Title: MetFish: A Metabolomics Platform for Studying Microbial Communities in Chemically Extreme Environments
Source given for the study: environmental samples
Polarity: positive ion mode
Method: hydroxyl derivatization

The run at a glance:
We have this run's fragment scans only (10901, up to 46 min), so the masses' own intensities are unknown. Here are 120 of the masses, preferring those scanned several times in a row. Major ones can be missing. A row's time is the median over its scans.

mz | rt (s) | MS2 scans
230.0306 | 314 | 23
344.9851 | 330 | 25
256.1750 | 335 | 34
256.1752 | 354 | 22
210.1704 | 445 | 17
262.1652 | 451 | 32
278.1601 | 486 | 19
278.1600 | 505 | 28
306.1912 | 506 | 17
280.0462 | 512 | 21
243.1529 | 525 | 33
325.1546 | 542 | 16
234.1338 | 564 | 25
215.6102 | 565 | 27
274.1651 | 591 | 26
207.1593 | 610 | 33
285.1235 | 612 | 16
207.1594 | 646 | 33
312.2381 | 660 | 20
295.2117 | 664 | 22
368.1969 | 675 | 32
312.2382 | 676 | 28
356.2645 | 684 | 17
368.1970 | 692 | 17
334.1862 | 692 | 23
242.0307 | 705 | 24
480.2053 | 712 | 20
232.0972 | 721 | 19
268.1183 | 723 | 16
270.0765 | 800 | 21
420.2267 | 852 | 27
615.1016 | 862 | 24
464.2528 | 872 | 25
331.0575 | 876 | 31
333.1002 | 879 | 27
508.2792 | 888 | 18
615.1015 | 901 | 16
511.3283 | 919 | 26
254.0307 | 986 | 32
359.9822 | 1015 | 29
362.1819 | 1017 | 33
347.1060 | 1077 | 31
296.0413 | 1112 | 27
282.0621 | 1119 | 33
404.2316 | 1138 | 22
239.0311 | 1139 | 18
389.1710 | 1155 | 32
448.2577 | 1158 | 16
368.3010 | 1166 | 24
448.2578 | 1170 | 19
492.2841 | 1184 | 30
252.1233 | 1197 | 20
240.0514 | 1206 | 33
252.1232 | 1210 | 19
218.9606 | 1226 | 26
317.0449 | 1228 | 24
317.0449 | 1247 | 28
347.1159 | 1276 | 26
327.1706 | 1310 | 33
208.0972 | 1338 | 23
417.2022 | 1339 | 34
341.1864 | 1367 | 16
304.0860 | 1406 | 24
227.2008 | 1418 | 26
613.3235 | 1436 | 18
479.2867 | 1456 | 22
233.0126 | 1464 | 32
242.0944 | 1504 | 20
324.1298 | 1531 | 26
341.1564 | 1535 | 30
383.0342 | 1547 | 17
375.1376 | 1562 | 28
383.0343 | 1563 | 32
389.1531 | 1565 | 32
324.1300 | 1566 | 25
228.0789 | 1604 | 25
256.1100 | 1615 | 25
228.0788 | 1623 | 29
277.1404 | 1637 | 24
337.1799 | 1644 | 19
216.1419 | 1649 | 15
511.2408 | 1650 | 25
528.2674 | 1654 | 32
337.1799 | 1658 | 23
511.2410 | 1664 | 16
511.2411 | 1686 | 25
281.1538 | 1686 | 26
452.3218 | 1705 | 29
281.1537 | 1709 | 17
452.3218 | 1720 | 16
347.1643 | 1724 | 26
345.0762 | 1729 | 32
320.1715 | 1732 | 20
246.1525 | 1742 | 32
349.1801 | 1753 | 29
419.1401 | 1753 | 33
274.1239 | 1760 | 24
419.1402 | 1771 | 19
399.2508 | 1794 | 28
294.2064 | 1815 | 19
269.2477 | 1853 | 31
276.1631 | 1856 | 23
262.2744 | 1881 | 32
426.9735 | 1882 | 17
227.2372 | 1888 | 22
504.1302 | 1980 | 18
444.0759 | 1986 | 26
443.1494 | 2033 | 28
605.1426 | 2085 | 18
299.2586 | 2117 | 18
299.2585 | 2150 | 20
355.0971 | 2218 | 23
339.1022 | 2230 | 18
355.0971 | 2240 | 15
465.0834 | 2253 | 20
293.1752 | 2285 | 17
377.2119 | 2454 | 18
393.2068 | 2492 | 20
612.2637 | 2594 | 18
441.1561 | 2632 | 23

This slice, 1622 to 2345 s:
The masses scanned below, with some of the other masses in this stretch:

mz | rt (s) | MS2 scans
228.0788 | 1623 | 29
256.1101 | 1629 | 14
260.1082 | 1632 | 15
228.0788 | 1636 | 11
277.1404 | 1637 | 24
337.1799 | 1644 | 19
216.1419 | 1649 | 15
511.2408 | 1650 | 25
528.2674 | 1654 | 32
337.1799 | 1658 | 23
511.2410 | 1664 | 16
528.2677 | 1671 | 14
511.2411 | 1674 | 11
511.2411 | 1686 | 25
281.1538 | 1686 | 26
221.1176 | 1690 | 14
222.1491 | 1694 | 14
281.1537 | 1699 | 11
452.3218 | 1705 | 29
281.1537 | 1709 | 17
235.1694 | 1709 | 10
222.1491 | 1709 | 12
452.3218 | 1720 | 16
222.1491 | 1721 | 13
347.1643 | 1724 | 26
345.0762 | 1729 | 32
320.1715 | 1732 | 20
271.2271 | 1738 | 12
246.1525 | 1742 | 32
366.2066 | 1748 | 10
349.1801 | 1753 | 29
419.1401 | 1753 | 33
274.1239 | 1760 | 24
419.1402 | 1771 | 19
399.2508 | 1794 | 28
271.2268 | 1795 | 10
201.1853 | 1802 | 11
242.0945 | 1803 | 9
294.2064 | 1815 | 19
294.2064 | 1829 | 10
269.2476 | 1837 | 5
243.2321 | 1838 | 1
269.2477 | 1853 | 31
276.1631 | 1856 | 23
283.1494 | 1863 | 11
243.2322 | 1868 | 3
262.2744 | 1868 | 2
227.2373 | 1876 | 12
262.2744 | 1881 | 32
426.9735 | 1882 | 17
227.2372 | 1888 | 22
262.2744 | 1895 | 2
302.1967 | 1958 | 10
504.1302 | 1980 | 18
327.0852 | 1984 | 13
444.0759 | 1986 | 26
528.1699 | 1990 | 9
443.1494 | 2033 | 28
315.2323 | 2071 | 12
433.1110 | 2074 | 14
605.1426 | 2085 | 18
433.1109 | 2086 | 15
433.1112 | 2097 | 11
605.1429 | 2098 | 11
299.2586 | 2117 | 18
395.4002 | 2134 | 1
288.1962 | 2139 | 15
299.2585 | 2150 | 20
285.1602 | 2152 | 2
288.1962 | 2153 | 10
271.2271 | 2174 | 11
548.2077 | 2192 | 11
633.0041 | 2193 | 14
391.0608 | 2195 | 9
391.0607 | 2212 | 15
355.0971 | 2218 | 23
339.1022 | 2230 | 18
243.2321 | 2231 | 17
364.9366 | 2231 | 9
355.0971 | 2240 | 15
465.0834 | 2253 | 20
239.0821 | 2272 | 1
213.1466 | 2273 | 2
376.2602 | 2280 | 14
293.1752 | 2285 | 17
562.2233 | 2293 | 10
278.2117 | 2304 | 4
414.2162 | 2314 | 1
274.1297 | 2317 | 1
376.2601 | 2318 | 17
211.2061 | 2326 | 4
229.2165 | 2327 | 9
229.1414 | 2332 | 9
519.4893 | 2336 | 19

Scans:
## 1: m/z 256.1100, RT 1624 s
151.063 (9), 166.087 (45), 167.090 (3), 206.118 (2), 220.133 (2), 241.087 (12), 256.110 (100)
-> Ion formula probably C13H19ClNO2+. (p = 0.58).
Assigned peaks: 256.110 precursor | 241.087 C12H16ClNO2+• | 206.118 C12H16NO2+ | 166.087 C9H12NO2+ | 151.063 C8H9NO2+•
Chance of each structure for C13H18ClNO2 [M+H]+: 14% CN(C)c1ccc(C(=O)OCCCCCl)cc1 (in silico) | 86% something else

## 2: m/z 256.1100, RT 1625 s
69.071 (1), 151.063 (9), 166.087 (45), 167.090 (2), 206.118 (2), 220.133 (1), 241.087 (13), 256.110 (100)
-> Ion formula probably C13H19ClNO2+. (p = 0.58).
Assigned peaks: 256.110 precursor | 241.087 C12H16ClNO2+• | 206.118 C12H16NO2+ | 166.087 C9H12NO2+ | 151.063 C8H9NO2+•
Chance of each structure for C13H18ClNO2 [M+H]+: 14% CN(C)c1ccc(C(=O)OCCCCCl)cc1 (in silico) | 86% something else

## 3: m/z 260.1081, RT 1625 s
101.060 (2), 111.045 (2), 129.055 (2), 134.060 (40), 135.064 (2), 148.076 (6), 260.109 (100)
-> Fragments with one fitting formula: 129.055 C6H9O3+, 111.045 C6H7O2+.

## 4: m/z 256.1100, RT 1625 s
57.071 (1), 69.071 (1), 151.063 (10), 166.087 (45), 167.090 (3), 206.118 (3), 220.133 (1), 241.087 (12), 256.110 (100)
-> Ion formula probably C13H19ClNO2+. (p = 0.58).
Assigned peaks: 256.110 precursor | 241.087 C12H16ClNO2+• | 206.118 C12H16NO2+ | 166.087 C9H12NO2+ | 151.063 C8H9NO2+•
Chance of each structure for C13H18ClNO2 [M+H]+: 14% CN(C)c1ccc(C(=O)OCCCCCl)cc1 (in silico) | 86% something else

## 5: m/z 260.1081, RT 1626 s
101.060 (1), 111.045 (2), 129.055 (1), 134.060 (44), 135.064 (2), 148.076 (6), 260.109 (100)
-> Unassigned.

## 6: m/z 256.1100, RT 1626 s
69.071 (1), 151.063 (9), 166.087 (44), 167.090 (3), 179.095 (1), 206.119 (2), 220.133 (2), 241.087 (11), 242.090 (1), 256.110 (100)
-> Ion formula probably C13H19ClNO2+. (p = 0.58).
Assigned peaks: 256.110 precursor | 206.119 C12H16NO2+ | 166.087 C9H12NO2+ | 151.063 C8H9NO2+•
Chance of each structure for C13H18ClNO2 [M+H]+: 14% CN(C)c1ccc(C(=O)OCCCCCl)cc1 (in silico) | 86% something else

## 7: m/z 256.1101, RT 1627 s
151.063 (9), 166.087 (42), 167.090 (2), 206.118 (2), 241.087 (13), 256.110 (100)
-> Ion formula probably C13H19ClNO2+. (p = 0.58).
Assigned peaks: 256.110 precursor | 241.087 C12H16ClNO2+• | 206.118 C12H16NO2+ | 166.087 C9H12NO2+ | 151.063 C8H9NO2+•
Chance of each structure for C13H18ClNO2 [M+H]+: 14% CN(C)c1ccc(C(=O)OCCCCCl)cc1 (in silico) | 86% something else

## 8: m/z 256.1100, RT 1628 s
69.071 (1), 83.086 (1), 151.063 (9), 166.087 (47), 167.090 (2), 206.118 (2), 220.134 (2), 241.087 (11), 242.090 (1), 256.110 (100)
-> Ion formula probably C13H19ClNO2+. (p = 0.58).
Assigned peaks: 256.110 precursor | 241.087 C12H16ClNO2+• | 166.087 C9H12NO2+ | 151.063 C8H9NO2+•
Chance of each structure for C13H18ClNO2 [M+H]+: 14% CN(C)c1ccc(C(=O)OCCCCCl)cc1 (in silico) | 86% something else

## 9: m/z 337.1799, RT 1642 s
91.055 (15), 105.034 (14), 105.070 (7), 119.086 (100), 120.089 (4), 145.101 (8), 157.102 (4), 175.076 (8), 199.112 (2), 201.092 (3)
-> Ion formula probably C22H25O3+. (p = 0.81).
Assigned peaks: 175.076 C11H11O2+ | 157.102 C12H13+ | 145.101 C11H13+ | 119.086 C9H11+ | 105.070 C8H9+ | 105.034 C7H5O+ | 91.055 C7H7+

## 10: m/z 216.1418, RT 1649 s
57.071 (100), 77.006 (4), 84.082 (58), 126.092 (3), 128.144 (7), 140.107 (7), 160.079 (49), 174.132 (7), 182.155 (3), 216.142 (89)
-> C11H22NOS+; most likely C11H21NOS as [M+H]+. No structure assigned. (p = 0.98).
Assigned peaks: 216.142 precursor | 174.132 C9H20NS+ | 160.079 C7H14NOS+ | 140.107 C8H14NO+ | 128.144 C8H18N+ | 84.082 C5H10N+ | 77.006 C2H5OS+ | 57.071 C4H9+

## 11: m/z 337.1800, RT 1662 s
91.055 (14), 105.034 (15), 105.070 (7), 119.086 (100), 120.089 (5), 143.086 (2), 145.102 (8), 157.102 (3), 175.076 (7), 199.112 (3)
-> Ion formula probably C22H25O3+. (p = 0.81).
Assigned peaks: 175.076 C11H11O2+ | 145.102 C11H13+ | 119.086 C9H11+ | 105.070 C8H9+ | 105.034 C7H5O+ | 91.055 C7H7+

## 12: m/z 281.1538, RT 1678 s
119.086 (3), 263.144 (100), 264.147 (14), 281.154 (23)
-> C19H21O2+; most likely C19H20O2 as [M+H]+. No structure assigned. (p = 0.98).
Assigned peaks: 281.154 precursor | 263.144 C19H19O+

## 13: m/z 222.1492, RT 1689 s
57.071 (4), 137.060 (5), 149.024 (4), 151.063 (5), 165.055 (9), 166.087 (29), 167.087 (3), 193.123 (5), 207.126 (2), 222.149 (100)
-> Composition C13H20NO2+; not identified further. (p = 0.99).
Assigned peaks: 222.149 precursor | 193.123 C12H17O2+ | 166.087 C9H12NO2+ | 151.063 C8H9NO2+• | 137.060 C8H9O2+ | 57.071 C4H9+

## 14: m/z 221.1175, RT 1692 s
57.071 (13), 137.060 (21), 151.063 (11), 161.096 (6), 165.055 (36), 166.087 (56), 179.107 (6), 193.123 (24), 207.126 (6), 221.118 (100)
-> Composition C13H17O3+; not identified further. (p = 0.98).
Assigned peaks: 221.118 precursor | 193.123 C12H17O2+ | 179.107 C11H15O2+ | 165.055 C9H9O3+ | 161.096 C11H13O+ | 137.060 C8H9O2+ | 57.071 C4H9+

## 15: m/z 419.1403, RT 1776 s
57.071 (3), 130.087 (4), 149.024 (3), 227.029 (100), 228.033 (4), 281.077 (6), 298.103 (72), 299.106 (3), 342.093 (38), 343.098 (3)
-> C16H21F6N2O4+; most likely C16H17F6NO4 as [M+NH4]+. No structure assigned.

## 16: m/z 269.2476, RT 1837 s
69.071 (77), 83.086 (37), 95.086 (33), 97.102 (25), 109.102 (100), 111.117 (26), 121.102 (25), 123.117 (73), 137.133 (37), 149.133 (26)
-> C17H33O2+; most likely C17H32O2 as [M+H]+. No structure assigned. (p = 0.86).
Assigned peaks: 137.133 C10H17+ | 123.117 C9H15+ | 121.102 C9H13+ | 111.117 C8H15+ | 109.102 C8H13+ | 97.102 C7H13+ | 95.086 C7H11+ | 83.086 C6H11+ | 69.071 C5H9+
Chance of each structure for C17H32O2 [M+H]+: 16% CC(O)CC1C(C)(O)CCC2C(C)(C)CCCC21C | 84% something else

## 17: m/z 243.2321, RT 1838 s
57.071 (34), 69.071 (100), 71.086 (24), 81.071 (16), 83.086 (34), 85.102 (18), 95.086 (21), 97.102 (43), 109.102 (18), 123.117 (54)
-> C15H31O2+; most likely C15H30O2 as [M+H]+. No structure assigned. (p = 0.74).
Assigned peaks: 123.117 C9H15+ | 109.102 C8H13+ | 97.102 C7H13+ | 95.086 C7H11+ | 85.102 C6H13+ | 83.086 C6H11+ | 81.071 C6H9+ | 71.086 C5H11+ | 69.071 C5H9+ | 57.071 C4H9+

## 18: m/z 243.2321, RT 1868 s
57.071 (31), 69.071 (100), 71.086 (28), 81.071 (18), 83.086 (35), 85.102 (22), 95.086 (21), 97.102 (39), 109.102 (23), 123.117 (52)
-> C15H31O2+; most likely C15H30O2 as [M+H]+. No structure assigned. (p = 0.74).
Assigned peaks: 123.117 C9H15+ | 109.102 C8H13+ | 97.102 C7H13+ | 95.086 C7H11+ | 85.102 C6H13+ | 83.086 C6H11+ | 81.071 C6H9+ | 71.086 C5H11+ | 69.071 C5H9+ | 57.071 C4H9+

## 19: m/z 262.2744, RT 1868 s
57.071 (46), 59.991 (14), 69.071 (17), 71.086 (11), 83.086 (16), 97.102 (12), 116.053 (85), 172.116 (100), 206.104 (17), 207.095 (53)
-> Not annotated.

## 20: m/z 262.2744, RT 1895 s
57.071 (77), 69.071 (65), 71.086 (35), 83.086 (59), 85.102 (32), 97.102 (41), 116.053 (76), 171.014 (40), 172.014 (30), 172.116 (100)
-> Not annotated.

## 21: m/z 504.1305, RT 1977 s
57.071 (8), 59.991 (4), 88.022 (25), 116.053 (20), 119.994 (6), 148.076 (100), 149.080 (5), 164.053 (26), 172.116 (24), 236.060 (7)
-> Tentative formulas, best first: C22H27NNaO9S+ 0.35. Fragments with one fitting formula: 148.076 C9H10NO+.

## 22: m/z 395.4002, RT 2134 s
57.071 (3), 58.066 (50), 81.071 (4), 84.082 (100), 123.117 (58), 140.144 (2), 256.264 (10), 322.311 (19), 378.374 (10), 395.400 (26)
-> Tentatively N-(2,2,6,6-tetramethylpiperidin-4-yl)hexadecanamide, CCCCCCCCCCCCCCCC(=O)NC1CC(C)(C)NC(C)(C)C1 or a related isomer (C25H50N2O, [M+H]+). (p = 0.59).
Assigned peaks: 395.400 precursor | 256.264 C16H34NO+ | 123.117 C9H15+ | 84.082 C5H10N+ | 81.071 C6H9+ | 58.066 C3H8N+

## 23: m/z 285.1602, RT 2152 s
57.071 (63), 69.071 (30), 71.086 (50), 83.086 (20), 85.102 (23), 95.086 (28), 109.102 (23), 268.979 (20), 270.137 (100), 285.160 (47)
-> Composition C17H21N2O2+; not identified further. A better scan would help confirm this. (p = 0.96).
Assigned peaks: 285.160 precursor | 109.102 C8H13+ | 95.086 C7H11+ | 85.102 C6H13+ | 83.086 C6H11+ | 71.086 C5H11+ | 69.071 C5H9+ | 57.071 C4H9+

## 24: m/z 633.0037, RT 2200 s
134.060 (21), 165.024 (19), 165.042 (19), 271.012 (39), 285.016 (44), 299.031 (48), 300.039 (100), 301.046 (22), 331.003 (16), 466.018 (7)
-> Fragments with one fitting formula: 165.042 C6H5N4O2+, 134.060 C8H8NO+.

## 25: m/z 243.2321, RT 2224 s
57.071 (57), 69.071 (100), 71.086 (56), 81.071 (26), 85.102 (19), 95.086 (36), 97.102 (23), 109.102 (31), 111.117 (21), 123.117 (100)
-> C15H31O2+; most likely C15H30O2 as [M+H]+. No structure assigned. (p = 0.73).
Assigned peaks: 123.117 C9H15+ | 111.117 C8H15+ | 109.102 C8H13+ | 97.102 C7H13+ | 95.086 C7H11+ | 85.102 C6H13+ | 81.071 C6H9+ | 71.086 C5H11+ | 69.071 C5H9+ | 57.071 C4H9+

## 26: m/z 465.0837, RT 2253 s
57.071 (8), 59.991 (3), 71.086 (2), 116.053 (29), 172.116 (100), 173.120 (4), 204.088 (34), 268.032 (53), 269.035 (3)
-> Tentative formulas, best first: C15H22N4O9PS+ 0.10.

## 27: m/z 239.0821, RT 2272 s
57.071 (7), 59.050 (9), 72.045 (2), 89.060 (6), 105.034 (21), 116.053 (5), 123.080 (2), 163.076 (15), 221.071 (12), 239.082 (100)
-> C14H11N2O2+; most likely C14H10N2O2 as [M+H]+. No structure assigned.

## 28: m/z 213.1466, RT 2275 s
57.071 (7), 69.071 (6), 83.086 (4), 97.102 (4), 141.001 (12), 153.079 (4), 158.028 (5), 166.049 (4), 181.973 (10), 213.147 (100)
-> No confident match or formula.

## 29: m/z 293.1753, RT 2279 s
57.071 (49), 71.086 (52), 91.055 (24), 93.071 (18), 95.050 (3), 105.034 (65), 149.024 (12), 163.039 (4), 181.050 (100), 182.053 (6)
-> Tentatively 4-O-(2-ethylhexyl) 1-O-methyl benzene-1,4-dicarboxylate, CCCCC(CC)COC(=O)c1ccc(C(=O)OC)cc1 or a related isomer (C17H24O4, [M+H]+). (p = 0.51).
Assigned peaks: 181.050 C9H9O4+ | 163.039 C9H7O3+ | 149.024 C8H5O3+ | 105.034 C7H5O+ | 93.071 C7H9+ | 91.055 C7H7+ | 71.086 C5H11+ | 57.071 C4H9+
Chance of each structure for C17H24O4 [M+H]+: 27% 4-O-(2-ethylhexyl) 1-O-methyl benzene-1,4-dicarboxylate, CCCCC(CC)COC(=O)c1ccc(C(=O)OC)cc1 | 18% 1-O-methyl 4-O-octyl benzene-1,4-dicarboxylate, CCCCCCCCOC(=O)c1ccc(C(=O)OC)cc1 | 55% something else

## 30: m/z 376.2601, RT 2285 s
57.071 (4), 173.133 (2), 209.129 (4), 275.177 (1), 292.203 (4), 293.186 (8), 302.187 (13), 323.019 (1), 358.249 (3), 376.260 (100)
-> [M+H]+ of C21H33N3O3, probably CC(C)(C)C(=O)Nc1cc(NC(=O)C(C)(C)C)cc(NC(=O)C(C)(C)C)c1. (p = 0.76).
Assigned peaks: 376.260 precursor | 302.187 C17H24N3O2+ | 292.203 C16H26N3O2+ from *Nc1cc(NC(=O)C(C)(C)C)cc(NC(=O)C(C)(C)C)c1 | 275.177 C16H23N2O2+ from *c1cc(NC(=O)C(C)(C)C)cc(NC(=O)C(C)(C)C)c1 | 209.129 C11H17N2O2+ | 173.133 C13H17+ | 57.071 C4H9+ from *C(C)(C)C
Chance of each structure for C21H33N3O3 [M+H]+: 76% CC(C)(C)C(=O)Nc1cc(NC(=O)C(C)(C)C)cc(NC(=O)C(C)(C)C)c1 | 24% something else

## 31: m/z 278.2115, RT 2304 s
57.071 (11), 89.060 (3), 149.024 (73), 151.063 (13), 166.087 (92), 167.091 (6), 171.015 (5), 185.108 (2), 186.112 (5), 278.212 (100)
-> [M+H]+ of C17H27NO2, probably 2-Ethylhexyl 4-(dimethylamino)benzoate, CCCCC(CC)COC(=O)c1ccc(N(C)C)cc1. (p = 0.80).
Assigned peaks: 278.212 precursor | 166.087 C9H12NO2+ from *OC(=O)c1ccc(N(C)C)cc1 | 151.063 C8H9NO2+• | 57.071 C4H9+ from *CCCC
Chance of each structure for C17H27NO2 [M+H]+: 80% 2-Ethylhexyl 4-(dimethylamino)benzoate, CCCCC(CC)COC(=O)c1ccc(N(C)C)cc1 | 8% octyl 4-(dimethylamino)benzoate, CCCCCCCCOC(=O)c1ccc(N(C)C)cc1 | 12% something else

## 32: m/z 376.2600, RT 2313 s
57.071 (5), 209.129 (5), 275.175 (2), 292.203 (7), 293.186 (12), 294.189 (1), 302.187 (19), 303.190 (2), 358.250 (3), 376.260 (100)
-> [M+H]+ of C21H33N3O3, probably CC(C)(C)C(=O)Nc1cc(NC(=O)C(C)(C)C)cc(NC(=O)C(C)(C)C)c1. (p = 0.76). Class: Benzene and substituted derivatives.
Assigned peaks: 376.260 precursor | 302.187 C17H24N3O2+ | 292.203 C16H26N3O2+ from *Nc1cc(NC(=O)C(C)(C)C)cc(NC(=O)C(C)(C)C)c1 | 209.129 C11H17N2O2+ | 57.071 C4H9+ from *C(C)(C)C
Chance of each structure for C21H33N3O3 [M+H]+: 76% CC(C)(C)C(=O)Nc1cc(NC(=O)C(C)(C)C)cc(NC(=O)C(C)(C)C)c1 | 24% something else

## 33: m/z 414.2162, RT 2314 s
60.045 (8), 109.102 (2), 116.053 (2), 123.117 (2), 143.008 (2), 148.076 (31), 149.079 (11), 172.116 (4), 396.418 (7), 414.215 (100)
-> Fragments with one fitting formula: 148.076 C9H10NO+, 109.102 C8H13+, 60.045 C2H6NO+.

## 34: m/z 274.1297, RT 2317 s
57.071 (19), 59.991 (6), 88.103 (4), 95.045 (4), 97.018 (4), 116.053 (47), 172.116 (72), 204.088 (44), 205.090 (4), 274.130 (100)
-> Tentative formulas, best first: C13H24NOS2+ 0.79. The first would be C13H23NOS2 as [M+H]+. If C13H24NOS2+: assigned ions: 204.088 C9H18NS2+, 172.116 C9H18NS+, 116.053 C5H10NS+, 59.991 CH2NS+, 57.071 C4H9+.

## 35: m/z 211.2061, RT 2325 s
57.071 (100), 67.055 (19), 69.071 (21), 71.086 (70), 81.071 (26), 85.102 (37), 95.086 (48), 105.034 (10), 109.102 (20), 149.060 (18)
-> Tentatively Myristic acid, CCCCCCCCCCCCCC(=O)O or a related isomer (C14H28O2, [M+H-H2O]+). (p = 0.55). Class: Fatty Acyls.
Assigned peaks: 109.102 C8H13+ | 95.086 C7H11+ | 85.102 C6H13+ | 81.071 C6H9+ | 71.086 C5H11+ | 69.071 C5H9+ | 67.055 C5H7+ | 57.071 C4H9+
Chance of each structure for C14H28O2 [M+H-H2O]+: 34% Myristic acid, CCCCCCCCCCCCCC(=O)O | 8% 2-hydroxytetradecan-5-one, CCCCCCCCCC(=O)CCC(C)O | 5% 1-hydroxytetradecan-4-one, CCCCCCCCCCC(=O)CCCO | 53% something else

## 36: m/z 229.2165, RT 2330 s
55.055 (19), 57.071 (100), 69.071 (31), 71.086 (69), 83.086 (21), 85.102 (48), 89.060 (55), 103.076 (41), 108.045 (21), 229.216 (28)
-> Comes out with scan 35, and the two masses fit one molecule, C14H28O2, as [M+H-H2O]+ there and [M+H]+ here. Tentatively Myristic acid, CCCCCCCCCCCCCC(=O)O or a related isomer (C14H28O2, [M+H]+). (p = 0.64).
Assigned peaks: 229.216 precursor | 103.076 C5H11O2+ | 85.102 C6H13+ | 83.086 C6H11+ | 71.086 C5H11+ | 69.071 C5H9+ | 57.071 C4H9+ | 55.055 C4H7+
Chance of each structure for C14H28O2 [M+H]+: 19% Myristic acid, CCCCCCCCCCCCCC(=O)O | 81% something else

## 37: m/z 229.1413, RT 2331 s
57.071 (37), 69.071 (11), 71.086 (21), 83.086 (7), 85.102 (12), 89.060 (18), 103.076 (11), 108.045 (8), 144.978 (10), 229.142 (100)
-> C10H22NaO4+; most likely C10H22O4 as [M+Na]+. No structure assigned. (p = 0.78).
Assigned peaks: 229.142 precursor | 103.076 C5H11O2+ | 89.060 C4H9O2+ | 85.102 C6H13+ | 83.086 C6H11+ | 71.086 C5H11+ | 69.071 C5H9+ | 57.071 C4H9+

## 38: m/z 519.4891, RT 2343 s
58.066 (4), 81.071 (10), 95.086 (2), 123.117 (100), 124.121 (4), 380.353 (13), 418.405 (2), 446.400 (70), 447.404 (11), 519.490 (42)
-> C33H63N2O2+; most likely C33H62N2O2 as [M+H]+. No structure assigned. (p = 0.79).
Assigned peaks: 519.490 precursor | 446.400 C29H52NO2+ | 123.117 C9H15+ | 81.071 C6H9+
Chance of each structure for C33H62N2O2 [M+H]+: 19% CCCCCCCCCCCCCCCCCCCCC1CC(=O)N(C2CC(C)(C)NC(C)(C)C2)C1=O (in silico) | 81% something else

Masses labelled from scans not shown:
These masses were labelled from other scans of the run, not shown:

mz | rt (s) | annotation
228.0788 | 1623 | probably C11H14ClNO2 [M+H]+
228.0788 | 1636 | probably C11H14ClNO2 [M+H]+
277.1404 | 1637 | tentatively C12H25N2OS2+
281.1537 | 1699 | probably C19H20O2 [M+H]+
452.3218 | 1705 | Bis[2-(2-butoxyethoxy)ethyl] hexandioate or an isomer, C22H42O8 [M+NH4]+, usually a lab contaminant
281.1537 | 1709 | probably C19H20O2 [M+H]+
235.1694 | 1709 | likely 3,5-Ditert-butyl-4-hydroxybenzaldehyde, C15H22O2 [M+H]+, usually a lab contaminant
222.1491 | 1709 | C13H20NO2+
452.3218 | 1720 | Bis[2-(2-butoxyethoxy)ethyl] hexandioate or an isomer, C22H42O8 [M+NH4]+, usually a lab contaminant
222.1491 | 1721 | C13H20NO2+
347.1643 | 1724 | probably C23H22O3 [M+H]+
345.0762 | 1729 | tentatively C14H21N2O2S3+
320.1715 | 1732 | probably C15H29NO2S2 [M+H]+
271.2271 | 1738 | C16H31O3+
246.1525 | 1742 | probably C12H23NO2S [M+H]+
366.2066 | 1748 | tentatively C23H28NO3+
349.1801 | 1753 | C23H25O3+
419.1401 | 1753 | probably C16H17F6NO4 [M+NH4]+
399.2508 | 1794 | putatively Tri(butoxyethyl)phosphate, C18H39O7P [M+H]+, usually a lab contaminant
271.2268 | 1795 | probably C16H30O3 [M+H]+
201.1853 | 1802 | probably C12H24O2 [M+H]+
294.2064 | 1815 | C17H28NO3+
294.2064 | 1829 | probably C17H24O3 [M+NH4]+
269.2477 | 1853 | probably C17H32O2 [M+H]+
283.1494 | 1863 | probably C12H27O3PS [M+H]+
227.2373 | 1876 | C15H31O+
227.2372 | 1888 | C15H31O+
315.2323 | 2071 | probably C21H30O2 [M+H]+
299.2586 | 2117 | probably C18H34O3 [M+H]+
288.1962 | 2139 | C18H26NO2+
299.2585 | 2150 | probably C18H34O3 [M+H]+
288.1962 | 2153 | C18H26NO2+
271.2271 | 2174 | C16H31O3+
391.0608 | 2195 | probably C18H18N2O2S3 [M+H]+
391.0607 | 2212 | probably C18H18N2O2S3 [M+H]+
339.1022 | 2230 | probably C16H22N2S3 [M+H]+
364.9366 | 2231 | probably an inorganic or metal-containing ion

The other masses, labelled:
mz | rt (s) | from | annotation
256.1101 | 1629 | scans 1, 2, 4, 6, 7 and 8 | tentatively C13H19ClNO2+
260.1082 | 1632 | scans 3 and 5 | unassigned
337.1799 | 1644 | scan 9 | tentatively C22H25O3+
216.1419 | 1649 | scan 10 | probably C11H21NOS [M+H]+
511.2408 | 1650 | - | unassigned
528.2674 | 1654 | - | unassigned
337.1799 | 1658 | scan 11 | tentatively C22H25O3+
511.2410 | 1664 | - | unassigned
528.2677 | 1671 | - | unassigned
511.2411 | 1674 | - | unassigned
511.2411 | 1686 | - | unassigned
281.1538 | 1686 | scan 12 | probably C19H20O2 [M+H]+
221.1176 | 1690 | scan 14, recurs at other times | C13H17O3+ (perhaps background, or a peak's tail)
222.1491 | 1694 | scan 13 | C13H20NO2+
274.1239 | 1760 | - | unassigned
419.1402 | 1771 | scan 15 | probably C16H17F6NO4 [M+NH4]+
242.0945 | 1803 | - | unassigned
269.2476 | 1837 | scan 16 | probably C17H32O2 [M+H]+
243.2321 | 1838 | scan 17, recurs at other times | probably C15H30O2 [M+H]+ (perhaps background, or a peak's tail)
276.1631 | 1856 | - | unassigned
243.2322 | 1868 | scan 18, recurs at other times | probably C15H30O2 [M+H]+ (perhaps background, or a peak's tail)
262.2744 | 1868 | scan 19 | unassigned
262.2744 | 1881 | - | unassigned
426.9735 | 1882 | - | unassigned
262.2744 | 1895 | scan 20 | unassigned
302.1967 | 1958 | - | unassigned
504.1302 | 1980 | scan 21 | unassigned
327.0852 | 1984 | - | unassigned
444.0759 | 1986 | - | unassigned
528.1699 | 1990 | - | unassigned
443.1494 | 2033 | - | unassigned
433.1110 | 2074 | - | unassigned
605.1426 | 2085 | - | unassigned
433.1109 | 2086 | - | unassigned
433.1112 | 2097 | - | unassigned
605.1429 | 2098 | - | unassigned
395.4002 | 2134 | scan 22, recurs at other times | tentatively N-(2,2,6,6-tetramethylpiperidin-4-yl)hexadecanamide or an isomer, C25H50N2O [M+H]+, usually a lab contaminant (perhaps background, or a peak's tail)
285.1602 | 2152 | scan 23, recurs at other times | probably C17H21N2O2+ (perhaps background, or a peak's tail)
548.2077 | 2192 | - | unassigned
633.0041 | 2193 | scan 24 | unassigned
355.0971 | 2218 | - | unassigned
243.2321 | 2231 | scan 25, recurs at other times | probably C15H30O2 [M+H]+ (perhaps background, or a peak's tail)
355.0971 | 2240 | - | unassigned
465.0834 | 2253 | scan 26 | unassigned
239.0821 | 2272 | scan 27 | probably C14H10N2O2 [M+H]+
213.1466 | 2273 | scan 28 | unassigned
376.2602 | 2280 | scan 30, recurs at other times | likely CC(C)(C)C(=O)Nc1cc(NC(=O)C(C)(C)C)cc(NC(=O)C(C)(C)C)c1, C21H33N3O3 [M+H]+, usually a lab contaminant (perhaps background, or a peak's tail)
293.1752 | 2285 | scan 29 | tentatively 4-O-(2-ethylhexyl) 1-O-methyl benzene-1,4-dicarboxylate or an isomer, C17H24O4 [M+H]+
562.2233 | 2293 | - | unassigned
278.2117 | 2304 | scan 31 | likely 2-Ethylhexyl 4-(dimethylamino)benzoate, C17H27NO2 [M+H]+
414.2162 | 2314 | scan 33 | unassigned
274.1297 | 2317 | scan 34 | unassigned
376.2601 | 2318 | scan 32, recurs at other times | likely CC(C)(C)C(=O)Nc1cc(NC(=O)C(C)(C)C)cc(NC(=O)C(C)(C)C)c1, C21H33N3O3 [M+H]+, usually a lab contaminant (perhaps background, or a peak's tail)
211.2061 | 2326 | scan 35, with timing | probably [M+H-H2O]+ of the molecule that gives 229.2165 (tentatively Myristic acid or an isomer)
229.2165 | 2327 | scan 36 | tentatively Myristic acid or an isomer, C14H28O2 [M+H]+
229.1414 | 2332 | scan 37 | probably C10H22O4 [M+Na]+
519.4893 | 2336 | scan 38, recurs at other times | probably C33H62N2O2 [M+H]+ (perhaps background, or a peak's tail)

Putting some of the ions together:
- At 2327 s, 2 masses probably come from one molecule, tentatively Myristic acid or an isomer (C14H28O2): 229.2165 [M+H]+ and 211.2061 [M+H-H2O]+.